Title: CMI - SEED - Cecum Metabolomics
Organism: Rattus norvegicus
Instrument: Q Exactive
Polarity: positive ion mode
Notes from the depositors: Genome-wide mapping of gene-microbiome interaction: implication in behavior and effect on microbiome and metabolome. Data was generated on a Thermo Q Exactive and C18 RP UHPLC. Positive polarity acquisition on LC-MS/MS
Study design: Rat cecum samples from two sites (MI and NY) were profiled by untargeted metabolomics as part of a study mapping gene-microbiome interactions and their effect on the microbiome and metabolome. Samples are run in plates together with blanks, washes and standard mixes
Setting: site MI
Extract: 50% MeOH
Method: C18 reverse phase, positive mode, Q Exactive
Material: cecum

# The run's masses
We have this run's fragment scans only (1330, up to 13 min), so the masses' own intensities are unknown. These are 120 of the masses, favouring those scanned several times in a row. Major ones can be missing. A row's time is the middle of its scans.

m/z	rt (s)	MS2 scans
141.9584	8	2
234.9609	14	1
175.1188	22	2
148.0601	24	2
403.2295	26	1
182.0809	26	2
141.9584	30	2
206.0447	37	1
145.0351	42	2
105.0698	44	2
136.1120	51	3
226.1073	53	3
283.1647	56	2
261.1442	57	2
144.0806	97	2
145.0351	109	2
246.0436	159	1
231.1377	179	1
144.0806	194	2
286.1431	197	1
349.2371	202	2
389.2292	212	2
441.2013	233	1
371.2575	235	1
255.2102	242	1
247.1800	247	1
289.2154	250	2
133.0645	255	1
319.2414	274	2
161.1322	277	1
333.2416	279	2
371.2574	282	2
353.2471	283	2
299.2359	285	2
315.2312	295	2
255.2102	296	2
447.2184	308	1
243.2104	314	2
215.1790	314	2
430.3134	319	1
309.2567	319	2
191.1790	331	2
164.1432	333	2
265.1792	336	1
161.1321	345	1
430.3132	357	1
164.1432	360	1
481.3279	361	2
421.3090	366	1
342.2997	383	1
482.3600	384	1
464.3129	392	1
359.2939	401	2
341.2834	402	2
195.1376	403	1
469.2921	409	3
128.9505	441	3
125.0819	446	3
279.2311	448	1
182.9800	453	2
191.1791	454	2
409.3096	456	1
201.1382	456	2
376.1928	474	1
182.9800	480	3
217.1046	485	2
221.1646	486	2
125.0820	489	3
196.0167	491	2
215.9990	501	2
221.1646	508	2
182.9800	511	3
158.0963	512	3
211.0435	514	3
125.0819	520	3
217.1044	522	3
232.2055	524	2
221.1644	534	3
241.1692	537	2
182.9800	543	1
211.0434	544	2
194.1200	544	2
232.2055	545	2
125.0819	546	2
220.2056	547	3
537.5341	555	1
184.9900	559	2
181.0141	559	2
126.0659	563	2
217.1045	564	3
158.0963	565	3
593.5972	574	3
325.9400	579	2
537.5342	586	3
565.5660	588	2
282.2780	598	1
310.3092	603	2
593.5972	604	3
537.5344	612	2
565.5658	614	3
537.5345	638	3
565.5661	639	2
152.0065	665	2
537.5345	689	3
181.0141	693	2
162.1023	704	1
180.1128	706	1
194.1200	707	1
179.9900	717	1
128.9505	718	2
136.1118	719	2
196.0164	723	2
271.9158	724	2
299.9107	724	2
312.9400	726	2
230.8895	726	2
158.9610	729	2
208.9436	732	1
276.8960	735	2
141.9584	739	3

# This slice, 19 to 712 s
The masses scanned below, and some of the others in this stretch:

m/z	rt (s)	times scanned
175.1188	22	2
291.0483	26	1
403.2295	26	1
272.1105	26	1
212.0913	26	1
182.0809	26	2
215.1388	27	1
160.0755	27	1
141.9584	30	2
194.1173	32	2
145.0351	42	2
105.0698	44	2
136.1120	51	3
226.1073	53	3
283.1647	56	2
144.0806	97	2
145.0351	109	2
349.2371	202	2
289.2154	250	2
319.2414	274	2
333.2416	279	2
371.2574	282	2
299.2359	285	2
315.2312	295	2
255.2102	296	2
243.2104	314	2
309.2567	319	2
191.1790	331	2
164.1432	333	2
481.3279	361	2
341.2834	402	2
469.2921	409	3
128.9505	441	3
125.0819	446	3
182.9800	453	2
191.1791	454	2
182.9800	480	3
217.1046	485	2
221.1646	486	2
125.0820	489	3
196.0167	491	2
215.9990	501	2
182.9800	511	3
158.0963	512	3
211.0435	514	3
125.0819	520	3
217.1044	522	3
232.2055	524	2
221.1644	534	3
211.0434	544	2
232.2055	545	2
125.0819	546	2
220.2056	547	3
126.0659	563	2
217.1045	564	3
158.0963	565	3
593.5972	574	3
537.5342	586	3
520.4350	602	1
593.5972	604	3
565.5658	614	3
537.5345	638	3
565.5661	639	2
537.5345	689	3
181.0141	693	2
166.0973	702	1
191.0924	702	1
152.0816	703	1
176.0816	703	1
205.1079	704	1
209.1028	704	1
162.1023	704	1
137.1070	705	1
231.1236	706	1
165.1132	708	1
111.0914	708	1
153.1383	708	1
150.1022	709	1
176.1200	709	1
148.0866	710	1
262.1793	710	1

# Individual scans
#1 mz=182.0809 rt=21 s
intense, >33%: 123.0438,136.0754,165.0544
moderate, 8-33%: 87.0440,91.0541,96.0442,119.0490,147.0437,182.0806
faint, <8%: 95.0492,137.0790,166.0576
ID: Putatively Tyrosine (C9H11NO3, [M+H]+): NC(Cc1ccc(O)cc1)C(=O)O.
Peak formulas, by exact mass:
182.0806 precursor
165.0544 C9H9O3+ (loss of NH3)
147.0437 C9H7O2+ (loss of H2O + NH3)
136.0754 C8H10NO+ (loss of CH2O2)
123.0438 C7H7O2+ (loss of C2H5NO)
119.0490 C8H7O+ (loss of CH5NO2)
95.0492 C6H7O+ (loss of C3H5NO2)
91.0541 C7H7+ (loss of C2H5NO3)

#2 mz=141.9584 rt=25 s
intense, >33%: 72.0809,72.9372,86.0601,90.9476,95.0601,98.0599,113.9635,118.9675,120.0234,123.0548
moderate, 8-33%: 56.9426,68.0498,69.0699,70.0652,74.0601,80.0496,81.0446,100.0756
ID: Reads as iron adduct ion (FeC3H4NO2+). A better scan would help confirm this. Estimated probability 0.94.

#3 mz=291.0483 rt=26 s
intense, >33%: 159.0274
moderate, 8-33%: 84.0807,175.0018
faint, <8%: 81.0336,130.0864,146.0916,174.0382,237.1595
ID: Tentatively Deoxyinosine, O=c1[nH]cnc2c1ncn2C1CC(O)C(CO)O1 (C10H12N4O4, [M+K]+). Estimated probability 0.60.
Candidates for C10H12N4O4 [M+K]+, with the chance of each:
0.60 Deoxyinosine, O=c1[nH]cnc2c1ncn2C1CC(O)C(CO)O1
0.40 other
Peak formulas, by exact mass:
84.0807 C5H10N+

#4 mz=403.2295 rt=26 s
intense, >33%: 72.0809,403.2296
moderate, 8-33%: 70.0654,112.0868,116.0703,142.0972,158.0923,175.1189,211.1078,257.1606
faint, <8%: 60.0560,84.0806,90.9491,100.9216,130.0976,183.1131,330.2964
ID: Likely formula C16H30N6O6 ([M+H]+, ion C16H31N6O6+). Estimated probability 0.98.
Peak formulas, by exact mass:
403.2296 precursor
257.1606 C11H21N4O3+
211.1078 C10H15N2O3+
183.1131 C9H15N2O2+
175.1189 C6H15N4O2+
158.0923 C6H12N3O2+
142.0972 C6H12N3O+
130.0976 C5H12N3O+
116.0703 C5H10NO2+
112.0868 C5H10N3+
84.0806 C5H10N+
72.0809 C4H10N+
70.0654 C4H8N+

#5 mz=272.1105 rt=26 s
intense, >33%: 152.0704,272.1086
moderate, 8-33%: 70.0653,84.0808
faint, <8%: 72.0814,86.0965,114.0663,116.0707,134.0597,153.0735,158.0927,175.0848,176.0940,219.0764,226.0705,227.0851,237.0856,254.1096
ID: Tentative composition C10H19NNaO6+. This ion alone may not settle the call. Estimated probability 0.70.
Peak formulas, by exact mass:
272.1086 precursor
152.0704 C8H10NO2+
134.0597 C8H8NO+
116.0707 C5H10NO2+
86.0965 C5H12N+
84.0808 C5H10N+
72.0814 C4H10N+
70.0653 C4H8N+

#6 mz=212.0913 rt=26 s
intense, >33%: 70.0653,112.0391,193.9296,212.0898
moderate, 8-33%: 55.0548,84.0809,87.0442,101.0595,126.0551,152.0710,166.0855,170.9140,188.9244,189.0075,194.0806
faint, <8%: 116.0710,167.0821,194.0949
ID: Mass differences fit H2O to 194.0806, CH2O2 to 166.0855, C2H4O2 to 152.0710. Low-mass fragments fit 152.0710 C8H10NO2+, 126.0551 C6H8NO2+, 112.0391 C5H6NO2+, 101.0595 C5H9O2+, 87.0442 C4H7O2+, 84.0809 C5H10N+, 70.0653 C4H8N+.

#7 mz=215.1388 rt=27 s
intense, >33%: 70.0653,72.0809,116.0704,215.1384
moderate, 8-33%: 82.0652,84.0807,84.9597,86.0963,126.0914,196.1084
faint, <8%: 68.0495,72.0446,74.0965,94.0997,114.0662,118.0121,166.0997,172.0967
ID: Likely formula C10H18N2O3 ([M+H]+, ion C10H19N2O3+). Estimated probability 0.95.
Candidates for C10H18N2O3 [M+H]+, with the chance of each:
0.07 1-(3-amino-2-methylbutanoyl)pyrrolidine-2-carboxylic acid, CC(N)C(C)C(=O)N1CCCC1C(=O)O
0.07 H-Pro-Val-OH, CC(C)C(NC(=O)C1CCCN1)C(=O)O
0.86 other
Peak formulas, by exact mass:
215.1384 precursor
172.0967 C8H14NO3+ (loss of C2H5N)
126.0914 C7H12NO+ (loss of C3H7NO2)
116.0704 C5H10NO2+ (loss of C5H9NO)
86.0963 C5H12N+
84.0807 C5H10N+
82.0652 C5H8N+
74.0965 C4H12N+
72.0809 C4H10N+
72.0446 C3H6NO+
70.0653 C4H8N+
68.0495 C4H6N+

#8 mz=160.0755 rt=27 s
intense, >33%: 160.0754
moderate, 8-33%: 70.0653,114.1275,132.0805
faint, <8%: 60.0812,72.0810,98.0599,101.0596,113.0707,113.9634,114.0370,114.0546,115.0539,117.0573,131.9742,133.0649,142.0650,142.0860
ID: Likely formula C10H9NO ([M+H]+, ion C10H10NO+).

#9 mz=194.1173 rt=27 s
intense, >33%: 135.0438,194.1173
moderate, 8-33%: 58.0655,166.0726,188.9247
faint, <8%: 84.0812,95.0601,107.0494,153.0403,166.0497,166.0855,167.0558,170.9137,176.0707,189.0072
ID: Likely formula C11H16NO2 ([M]+, ion C11H16NO2+). Estimated probability 0.82.
Candidates for C11H16NO2 [M]+, with the chance of each:
0.62 (4-carboxyphenyl)methyl-trimethylazanium, C[N+](C)(C)Cc1ccc(C(=O)O)cc1
0.03 (3-carboxyphenyl)methyl-trimethylazanium, C[N+](C)(C)Cc1cccc(C(=O)O)c1
0.35 other
Peak formulas, by exact mass:
194.1173 precursor
135.0438 C8H7O2+ (loss of C3H9N)
58.0655 C3H8N+

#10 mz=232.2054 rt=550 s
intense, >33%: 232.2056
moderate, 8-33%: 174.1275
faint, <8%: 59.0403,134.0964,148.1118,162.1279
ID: Ion formula C16H26N+; adduct and structure open. Estimated probability 1.00.
Peak formulas, by exact mass:
232.2056 precursor
174.1275 C12H16N+ (loss of C4H10)
162.1279 C11H16N+ (loss of C5H10)
148.1118 C10H14N+ (loss of C6H12)
134.0964 C9H12N+ (loss of C7H14)

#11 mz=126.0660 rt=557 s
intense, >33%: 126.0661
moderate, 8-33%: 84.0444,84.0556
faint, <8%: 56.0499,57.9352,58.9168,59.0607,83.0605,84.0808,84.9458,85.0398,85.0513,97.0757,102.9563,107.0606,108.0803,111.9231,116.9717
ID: Likely formula C5H7N3O ([M+H]+, ion C5H8N3O+). Estimated probability 0.99.
Candidates for C5H7N3O [M+H]+, with the chance of each:
0.48 2-amino-4-hydroxy-6-methylpyrimidine, Cc1cc(O)nc(N)n1
0.52 other
Peak formulas, by exact mass:
126.0661 precursor
85.0398 C3H5N2O+ (loss of C2H3N)
84.0556 C3H6N3+ (loss of C2H2O)
84.0444 C4H6NO+ (loss of CH2N2)
83.0605 C4H7N2+ (loss of HNCO)
59.0607 C2H7N2+ (loss of C3HNO)

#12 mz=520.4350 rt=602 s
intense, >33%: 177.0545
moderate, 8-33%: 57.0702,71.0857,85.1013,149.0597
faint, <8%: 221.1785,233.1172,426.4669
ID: Likely formula C32H54O4 ([M+NH4]+, ion C32H58NO4+). Estimated probability 0.98.
Peak formulas, by exact mass:
233.1172 C14H17O3+
177.0545 C10H9O3+
149.0597 C9H9O2+
85.1013 C6H13+
71.0857 C5H11+
57.0702 C4H9+

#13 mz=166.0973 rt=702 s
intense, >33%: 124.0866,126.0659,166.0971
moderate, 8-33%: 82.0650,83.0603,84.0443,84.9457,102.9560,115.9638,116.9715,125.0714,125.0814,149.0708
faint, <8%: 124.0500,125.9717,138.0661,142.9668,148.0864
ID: Ion formula C8H12N3O+; adduct and structure open. Estimated probability 1.00.
Peak formulas, by exact mass:
166.0971 precursor
149.0708 C8H9N2O+ (loss of NH3)
148.0864 C8H10N3+ (loss of H2O)
138.0661 C6H8N3O+ (loss of C2H4)
126.0659 C5H8N3O+ (loss of C3H4)
125.0714 C6H9N2O+ (loss of C2H3N)
124.0866 C6H10N3+ (loss of C2H2O)
124.0500 C5H6N3O+ (loss of C3H6)
84.0443 C4H6NO+ (loss of C4H6N2)
83.0603 C4H7N2+ (loss of C4H5NO)
82.0650 C5H8N+ (loss of C3H4N2O)

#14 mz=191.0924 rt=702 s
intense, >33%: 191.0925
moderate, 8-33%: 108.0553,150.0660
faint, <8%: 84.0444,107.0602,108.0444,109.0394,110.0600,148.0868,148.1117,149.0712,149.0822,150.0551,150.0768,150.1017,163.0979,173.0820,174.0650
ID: Ion formula C9H11N4O+; adduct and structure open. Estimated probability 1.00.
Peak formulas, by exact mass:
191.0925 precursor
174.0650 C9H8N3O+ (loss of NH3)
173.0820 C9H9N4+ (loss of H2O)
163.0979 C8H11N4+ (loss of CO)
150.0660 C7H8N3O+ (loss of C2H3N)
149.0822 C7H9N4+ (loss of C2H2O)
149.0712 C8H9N2O+ (loss of CH2N2)
148.0868 C8H10N3+ (loss of HNCO)
110.0600 C6H8NO+ (loss of C3H3N3)
109.0394 C5H5N2O+ (loss of C4H6N2)
108.0553 C5H6N3+ (loss of C4H5NO)
108.0444 C6H6NO+ (loss of C3H5N3)
107.0602 C6H7N2+ (loss of C3H4N2O)
84.0444 C4H6NO+

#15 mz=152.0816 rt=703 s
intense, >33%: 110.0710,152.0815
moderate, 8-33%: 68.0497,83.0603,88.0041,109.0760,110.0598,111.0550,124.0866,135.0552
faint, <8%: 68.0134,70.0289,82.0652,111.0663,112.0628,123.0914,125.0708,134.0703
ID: Ion formula C7H10N3O+; adduct and structure open. Estimated probability 1.00.
Peak formulas, by exact mass:
152.0815 precursor
135.0552 C7H7N2O+ (loss of NH3)
134.0703 C7H8N3+ (loss of H2O)
125.0708 C6H9N2O+ (loss of HCN)
124.0866 C6H10N3+ (loss of CO)
111.0550 C5H7N2O+ (loss of C2H3N)
110.0710 C5H8N3+ (loss of C2H2O)
110.0598 C6H8NO+ (loss of CH2N2)
109.0760 C6H9N2+ (loss of HNCO)
83.0603 C4H7N2+ (loss of C3H3NO)
82.0652 C5H8N+ (loss of C2H2N2O)
70.0289 C3H4NO+ (loss of C4H6N2)
68.0497 C4H6N+ (loss of C3H4N2O)
68.0134 C3H2NO+ (loss of C4H8N2)

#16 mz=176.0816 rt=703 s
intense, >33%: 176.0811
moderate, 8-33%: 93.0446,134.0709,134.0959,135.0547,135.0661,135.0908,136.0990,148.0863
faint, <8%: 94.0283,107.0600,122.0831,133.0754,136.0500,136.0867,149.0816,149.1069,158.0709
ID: Ion formula C9H10N3O+; adduct and structure open. Estimated probability 0.99.
Peak formulas, by exact mass:
176.0811 precursor
158.0709 C9H8N3+ (loss of H2O)
148.0863 C8H10N3+ (loss of CO)
136.0500 C6H6N3O+ (loss of C3H4)
135.0547 C7H7N2O+ (loss of C2H3N)
134.0709 C7H8N3+ (loss of C2H2O)
133.0754 C8H9N2+ (loss of HNCO)
122.0831 C7H10N2+•
107.0600 C6H7N2+ (loss of C3H3NO)
94.0283 C5H4NO+ (loss of C4H6N2)
93.0446 C5H5N2+ (loss of C4H5NO)

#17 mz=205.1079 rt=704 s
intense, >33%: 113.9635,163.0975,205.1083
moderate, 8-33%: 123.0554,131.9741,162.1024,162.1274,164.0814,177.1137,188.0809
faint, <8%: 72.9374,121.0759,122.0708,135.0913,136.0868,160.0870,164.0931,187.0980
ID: Ion formula C10H13N4O+; adduct and structure open. This ion alone may not settle the call. Estimated probability 0.93.
Peak formulas, by exact mass:
205.1083 precursor
188.0809 C10H10N3O+ (loss of NH3)
164.0814 C8H10N3O+ (loss of C2H3N)
163.0975 C8H11N4+ (loss of C2H2O)
162.1024 C9H12N3+ (loss of HNCO)
160.0870 C9H10N3+ (loss of CH3NO)
136.0868 C7H10N3+ (loss of C3H3NO)
135.0913 C8H11N2+ (loss of C2H2N2O)
123.0554 C6H7N2O+ (loss of C4H6N2)
122.0708 C6H8N3+ (loss of C4H5NO)
121.0759 C7H9N2+ (loss of C3H4N2O)

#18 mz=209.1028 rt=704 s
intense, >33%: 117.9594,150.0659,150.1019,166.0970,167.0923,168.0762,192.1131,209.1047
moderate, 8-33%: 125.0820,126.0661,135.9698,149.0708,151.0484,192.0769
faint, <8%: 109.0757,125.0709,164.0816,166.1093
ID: Ion formula C9H13N4O2+; adduct and structure open. Estimated probability 0.99.
Peak formulas, by exact mass:
209.1047 precursor
192.0769 C9H10N3O2+ (loss of NH3)
168.0762 C7H10N3O2+ (loss of C2H3N)
167.0923 C7H11N4O+ (loss of C2H2O)
166.0970 C8H12N3O+ (loss of HNCO)
164.0816 C8H10N3O+ (loss of CH3NO)
150.1019 C8H12N3+ (loss of CHNO2)
150.0659 C7H8N3O+ (loss of C2H5NO)
149.0708 C8H9N2O+ (loss of CH4N2O)
126.0661 C5H8N3O+ (loss of C4H5NO)
125.0820 C5H9N4+ (loss of C4H4O2)
125.0709 C6H9N2O+ (loss of C3H4N2O)
109.0757 C6H9N2+

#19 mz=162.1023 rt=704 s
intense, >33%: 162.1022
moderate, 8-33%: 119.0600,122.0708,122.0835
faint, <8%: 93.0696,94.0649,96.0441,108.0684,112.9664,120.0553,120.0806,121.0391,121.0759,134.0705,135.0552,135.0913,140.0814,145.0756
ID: Ion formula C9H12N3+; adduct and structure open. Estimated probability 1.00.
Peak formulas, by exact mass:
162.1022 precursor
145.0756 C9H9N2+ (loss of NH3)
135.0913 C8H11N2+ (loss of HCN)
134.0705 C7H8N3+ (loss of C2H4)
122.0835 C7H10N2+•
122.0708 C6H8N3+ (loss of C3H4)
121.0759 C7H9N2+ (loss of C2H3N)
120.0806 C8H10N+ (loss of CH2N2)
120.0553 C6H6N3+ (loss of C3H6)
119.0600 C7H7N2+ (loss of C2H5N)
94.0649 C6H8N+ (loss of C3H4N2)
93.0696 C7H9+ (loss of C2H3N3)

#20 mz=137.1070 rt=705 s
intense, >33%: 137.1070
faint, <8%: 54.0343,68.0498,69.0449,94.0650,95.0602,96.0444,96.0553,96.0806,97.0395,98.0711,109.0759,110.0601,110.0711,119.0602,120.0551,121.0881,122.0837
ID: Ion formula C8H13N2+; adduct and structure open. Estimated probability 1.00.
Peak formulas, by exact mass:
137.1070 precursor
122.0837 C7H10N2+•
121.0881 C8H11N+•
109.0759 C6H9N2+ (loss of C2H4)
96.0806 C6H10N+ (loss of C2H3N)
95.0602 C5H7N2+ (loss of C3H6)
94.0650 C6H8N+ (loss of C2H5N)
69.0449 C3H5N2+ (loss of C5H8)
68.0498 C4H6N+ (loss of C4H7N)
54.0343 C3H4N+ (loss of C5H9N)

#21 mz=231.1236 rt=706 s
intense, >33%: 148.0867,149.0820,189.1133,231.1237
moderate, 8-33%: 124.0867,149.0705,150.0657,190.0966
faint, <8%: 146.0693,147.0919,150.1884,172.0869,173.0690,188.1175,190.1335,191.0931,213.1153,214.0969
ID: Ion formula C12H15N4O+; adduct and structure open. Estimated probability 0.99.
Peak formulas, by exact mass:
231.1237 precursor
214.0969 C12H12N3O+ (loss of NH3)
191.0931 C9H11N4O+ (loss of C3H4)
190.0966 C10H12N3O+ (loss of C2H3N)
189.1133 C10H13N4+ (loss of C2H2O)
188.1175 C11H14N3+ (loss of HNCO)
172.0869 C10H10N3+ (loss of C2H5NO)
150.0657 C7H8N3O+ (loss of C5H7N)
149.0820 C7H9N4+ (loss of C5H6O)
149.0705 C8H9N2O+ (loss of C4H6N2)
148.0867 C8H10N3+ (loss of C4H5NO)
147.0919 C9H11N2+ (loss of C3H4N2O)
124.0867 C6H10N3+

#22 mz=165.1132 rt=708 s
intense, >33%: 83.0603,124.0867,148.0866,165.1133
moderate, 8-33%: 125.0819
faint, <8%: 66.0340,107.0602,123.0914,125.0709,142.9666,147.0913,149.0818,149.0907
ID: Ion formula C8H13N4+; adduct and structure open. Estimated probability 1.00.
Peak formulas, by exact mass:
165.1133 precursor
149.0818 C7H9N4+ (loss of CH4)
148.0866 C8H10N3+ (loss of NH3)
125.0819 C5H9N4+ (loss of C3H4)
124.0867 C6H10N3+ (loss of C2H3N)
123.0914 C7H11N2+ (loss of CH2N2)
107.0602 C6H7N2+ (loss of C2H6N2)
83.0603 C4H7N2+ (loss of C4H6N2)
66.0340 C4H4N+ (loss of C4H9N3)

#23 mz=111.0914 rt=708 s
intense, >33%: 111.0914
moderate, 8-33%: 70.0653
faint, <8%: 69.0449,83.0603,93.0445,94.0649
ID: Ion formula C6H11N2+; adduct and structure open. Estimated probability 1.00.
Peak formulas, by exact mass:
111.0914 precursor
94.0649 C6H8N+ (loss of NH3)
83.0603 C4H7N2+ (loss of C2H4)
70.0653 C4H8N+ (loss of C2H3N)
69.0449 C3H5N2+ (loss of C3H6)

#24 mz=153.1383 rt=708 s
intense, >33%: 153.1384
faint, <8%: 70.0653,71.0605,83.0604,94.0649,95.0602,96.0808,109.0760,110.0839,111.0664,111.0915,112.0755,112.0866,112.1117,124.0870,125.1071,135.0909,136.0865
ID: Ion formula C9H17N2+; adduct and structure open. Estimated probability 0.98.
Peak formulas, by exact mass:
153.1384 precursor
125.1071 C7H13N2+ (loss of C2H4)
112.1117 C7H14N+ (loss of C2H3N)
111.0915 C6H11N2+ (loss of C3H6)
109.0760 C6H9N2+ (loss of C3H8)
96.0808 C6H10N+ (loss of C3H7N)
95.0602 C5H7N2+ (loss of C4H10)
94.0649 C6H8N+ (loss of C3H9N)
83.0604 C4H7N2+ (loss of C5H10)
71.0605 C3H7N2+ (loss of C6H10)
70.0653 C4H8N+ (loss of C5H9N)

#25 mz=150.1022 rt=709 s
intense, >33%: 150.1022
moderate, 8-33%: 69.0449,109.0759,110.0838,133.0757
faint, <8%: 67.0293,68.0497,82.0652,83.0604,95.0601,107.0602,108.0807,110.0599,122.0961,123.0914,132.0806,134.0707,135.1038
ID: Ion formula C8H12N3+; adduct and structure open. Estimated probability 1.00.
Peak formulas, by exact mass:
150.1022 precursor
134.0707 C7H8N3+ (loss of CH4)
133.0757 C8H9N2+ (loss of NH3)
123.0914 C7H11N2+ (loss of HCN)
109.0759 C6H9N2+ (loss of C2H3N)
108.0807 C7H10N+ (loss of CH2N2)
107.0602 C6H7N2+ (loss of C2H5N)
95.0601 C5H7N2+ (loss of C3H5N)
83.0604 C4H7N2+ (loss of C4H5N)
82.0652 C5H8N+ (loss of C3H4N2)
69.0449 C3H5N2+ (loss of C5H7N)
68.0497 C4H6N+ (loss of C4H6N2)
67.0293 C3H3N2+ (loss of C5H9N)

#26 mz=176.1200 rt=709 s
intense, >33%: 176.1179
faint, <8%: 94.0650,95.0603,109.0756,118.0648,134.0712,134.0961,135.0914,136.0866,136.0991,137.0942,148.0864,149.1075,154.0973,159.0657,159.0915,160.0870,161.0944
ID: Ion formula C10H14N3+; adduct and structure open. Estimated probability 0.92.
Peak formulas, by exact mass:
176.1179 precursor
161.0944 C9H11N3+•
160.0870 C9H10N3+ (loss of CH4)
159.0915 C10H11N2+ (loss of NH3)
149.1075 C9H13N2+ (loss of HCN)
148.0864 C8H10N3+ (loss of C2H4)
137.0942 C7H11N3+•
136.0991 C8H12N2+•
136.0866 C7H10N3+ (loss of C3H4)
135.0914 C8H11N2+ (loss of C2H3N)
134.0961 C9H12N+ (loss of CH2N2)
134.0712 C7H8N3+ (loss of C3H6)
118.0648 C8H8N+ (loss of C2H6N2)
109.0756 C6H9N2+ (loss of C4H5N)
95.0603 C5H7N2+ (loss of C5H7N)
94.0650 C6H8N+ (loss of C4H6N2)

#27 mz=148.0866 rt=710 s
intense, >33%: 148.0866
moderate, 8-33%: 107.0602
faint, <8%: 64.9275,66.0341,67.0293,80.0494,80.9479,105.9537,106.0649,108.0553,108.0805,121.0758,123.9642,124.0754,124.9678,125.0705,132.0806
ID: Ion formula C8H10N3+; adduct and structure open. Estimated probability 1.00.
Peak formulas, by exact mass:
148.0866 precursor
121.0758 C7H9N2+ (loss of HCN)
108.0805 C7H10N+ (loss of CN2)
108.0553 C5H6N3+ (loss of C3H4)
107.0602 C6H7N2+ (loss of C2H3N)
106.0649 C7H8N+ (loss of CH2N2)
80.0494 C5H6N+ (loss of C3H4N2)
67.0293 C3H3N2+ (loss of C5H7N)
66.0341 C4H4N+ (loss of C4H6N2)

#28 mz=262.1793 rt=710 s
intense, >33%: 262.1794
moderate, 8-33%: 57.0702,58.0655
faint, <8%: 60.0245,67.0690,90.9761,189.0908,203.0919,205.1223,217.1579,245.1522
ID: Ion formula C16H24NO2+; adduct and structure open. Estimated probability 1.00.
Peak formulas, by exact mass:
262.1794 precursor
217.1579 C15H21O+ (loss of CH3NO)
205.1223 C13H17O2+ (loss of C3H7N)
189.0908 C12H13O2+ (loss of C4H11N)
58.0655 C3H8N+
57.0702 C4H9+

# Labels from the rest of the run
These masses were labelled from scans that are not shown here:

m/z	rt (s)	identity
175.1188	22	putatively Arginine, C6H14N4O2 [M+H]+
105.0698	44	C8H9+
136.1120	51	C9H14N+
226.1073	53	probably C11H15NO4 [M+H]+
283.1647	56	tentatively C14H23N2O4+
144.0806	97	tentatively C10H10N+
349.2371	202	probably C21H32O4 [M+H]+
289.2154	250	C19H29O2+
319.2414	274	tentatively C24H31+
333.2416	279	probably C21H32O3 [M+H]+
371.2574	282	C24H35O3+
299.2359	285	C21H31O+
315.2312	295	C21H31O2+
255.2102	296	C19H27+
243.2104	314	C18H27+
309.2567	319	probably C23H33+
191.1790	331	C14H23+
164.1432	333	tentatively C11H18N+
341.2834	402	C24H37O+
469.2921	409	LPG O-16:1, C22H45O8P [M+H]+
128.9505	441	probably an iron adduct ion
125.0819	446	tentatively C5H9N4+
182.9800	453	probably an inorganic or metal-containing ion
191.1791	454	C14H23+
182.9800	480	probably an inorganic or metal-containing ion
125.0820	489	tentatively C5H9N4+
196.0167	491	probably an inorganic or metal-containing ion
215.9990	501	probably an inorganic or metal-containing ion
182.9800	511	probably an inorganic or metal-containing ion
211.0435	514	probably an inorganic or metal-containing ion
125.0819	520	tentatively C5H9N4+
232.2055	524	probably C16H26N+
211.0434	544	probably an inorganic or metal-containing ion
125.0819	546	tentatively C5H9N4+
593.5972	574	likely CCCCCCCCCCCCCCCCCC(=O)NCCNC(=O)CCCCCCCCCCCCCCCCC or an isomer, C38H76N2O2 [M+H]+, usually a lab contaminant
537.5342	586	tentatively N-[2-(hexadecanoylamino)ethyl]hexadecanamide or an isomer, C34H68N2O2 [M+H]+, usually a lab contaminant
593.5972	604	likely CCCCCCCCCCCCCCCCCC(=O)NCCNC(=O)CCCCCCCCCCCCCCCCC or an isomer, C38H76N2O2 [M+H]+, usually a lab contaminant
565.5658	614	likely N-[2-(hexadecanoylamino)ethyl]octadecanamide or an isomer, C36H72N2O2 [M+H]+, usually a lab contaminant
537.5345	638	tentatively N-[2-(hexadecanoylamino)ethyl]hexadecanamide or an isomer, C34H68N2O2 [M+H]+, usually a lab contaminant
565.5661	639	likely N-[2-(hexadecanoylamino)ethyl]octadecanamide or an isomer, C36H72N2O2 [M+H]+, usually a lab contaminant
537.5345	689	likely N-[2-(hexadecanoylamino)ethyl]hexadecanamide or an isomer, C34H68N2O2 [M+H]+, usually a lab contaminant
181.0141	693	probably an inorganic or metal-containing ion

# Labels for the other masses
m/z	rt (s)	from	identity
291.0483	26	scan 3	tentatively Deoxyinosine, C10H12N4O4 [M+K]+
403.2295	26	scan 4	probably C16H30N6O6 [M+H]+
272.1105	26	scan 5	tentatively C10H19NNaO6+
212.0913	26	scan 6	no label
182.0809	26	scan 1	putatively Tyrosine, C9H11NO3 [M+H]+
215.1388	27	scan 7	probably C10H18N2O3 [M+H]+
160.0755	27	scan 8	probably C10H9NO [M+H]+
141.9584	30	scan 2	probably an iron adduct ion
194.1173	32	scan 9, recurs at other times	probably C11H16NO2 [M]+ (perhaps background, or a peak's tail)
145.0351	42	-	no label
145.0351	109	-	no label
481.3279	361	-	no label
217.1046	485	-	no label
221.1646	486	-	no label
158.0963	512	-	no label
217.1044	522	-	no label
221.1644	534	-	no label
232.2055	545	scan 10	C16H26N+
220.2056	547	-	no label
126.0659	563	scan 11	probably C5H7N3O [M+H]+
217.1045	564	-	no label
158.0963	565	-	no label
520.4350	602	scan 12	probably C32H54O4 [M+NH4]+
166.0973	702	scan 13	C8H12N3O+
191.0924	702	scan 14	C9H11N4O+
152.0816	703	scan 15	C7H10N3O+
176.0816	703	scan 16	C9H10N3O+
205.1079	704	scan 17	probably C10H13N4O+
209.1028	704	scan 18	C9H13N4O2+
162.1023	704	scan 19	C9H12N3+
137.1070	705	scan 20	C8H13N2+
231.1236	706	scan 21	C12H15N4O+
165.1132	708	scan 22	C8H13N4+
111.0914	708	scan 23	C6H11N2+
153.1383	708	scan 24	C9H17N2+
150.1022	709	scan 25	C8H12N3+
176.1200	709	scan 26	C10H14N3+
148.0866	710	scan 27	C8H10N3+
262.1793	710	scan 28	C16H24NO2+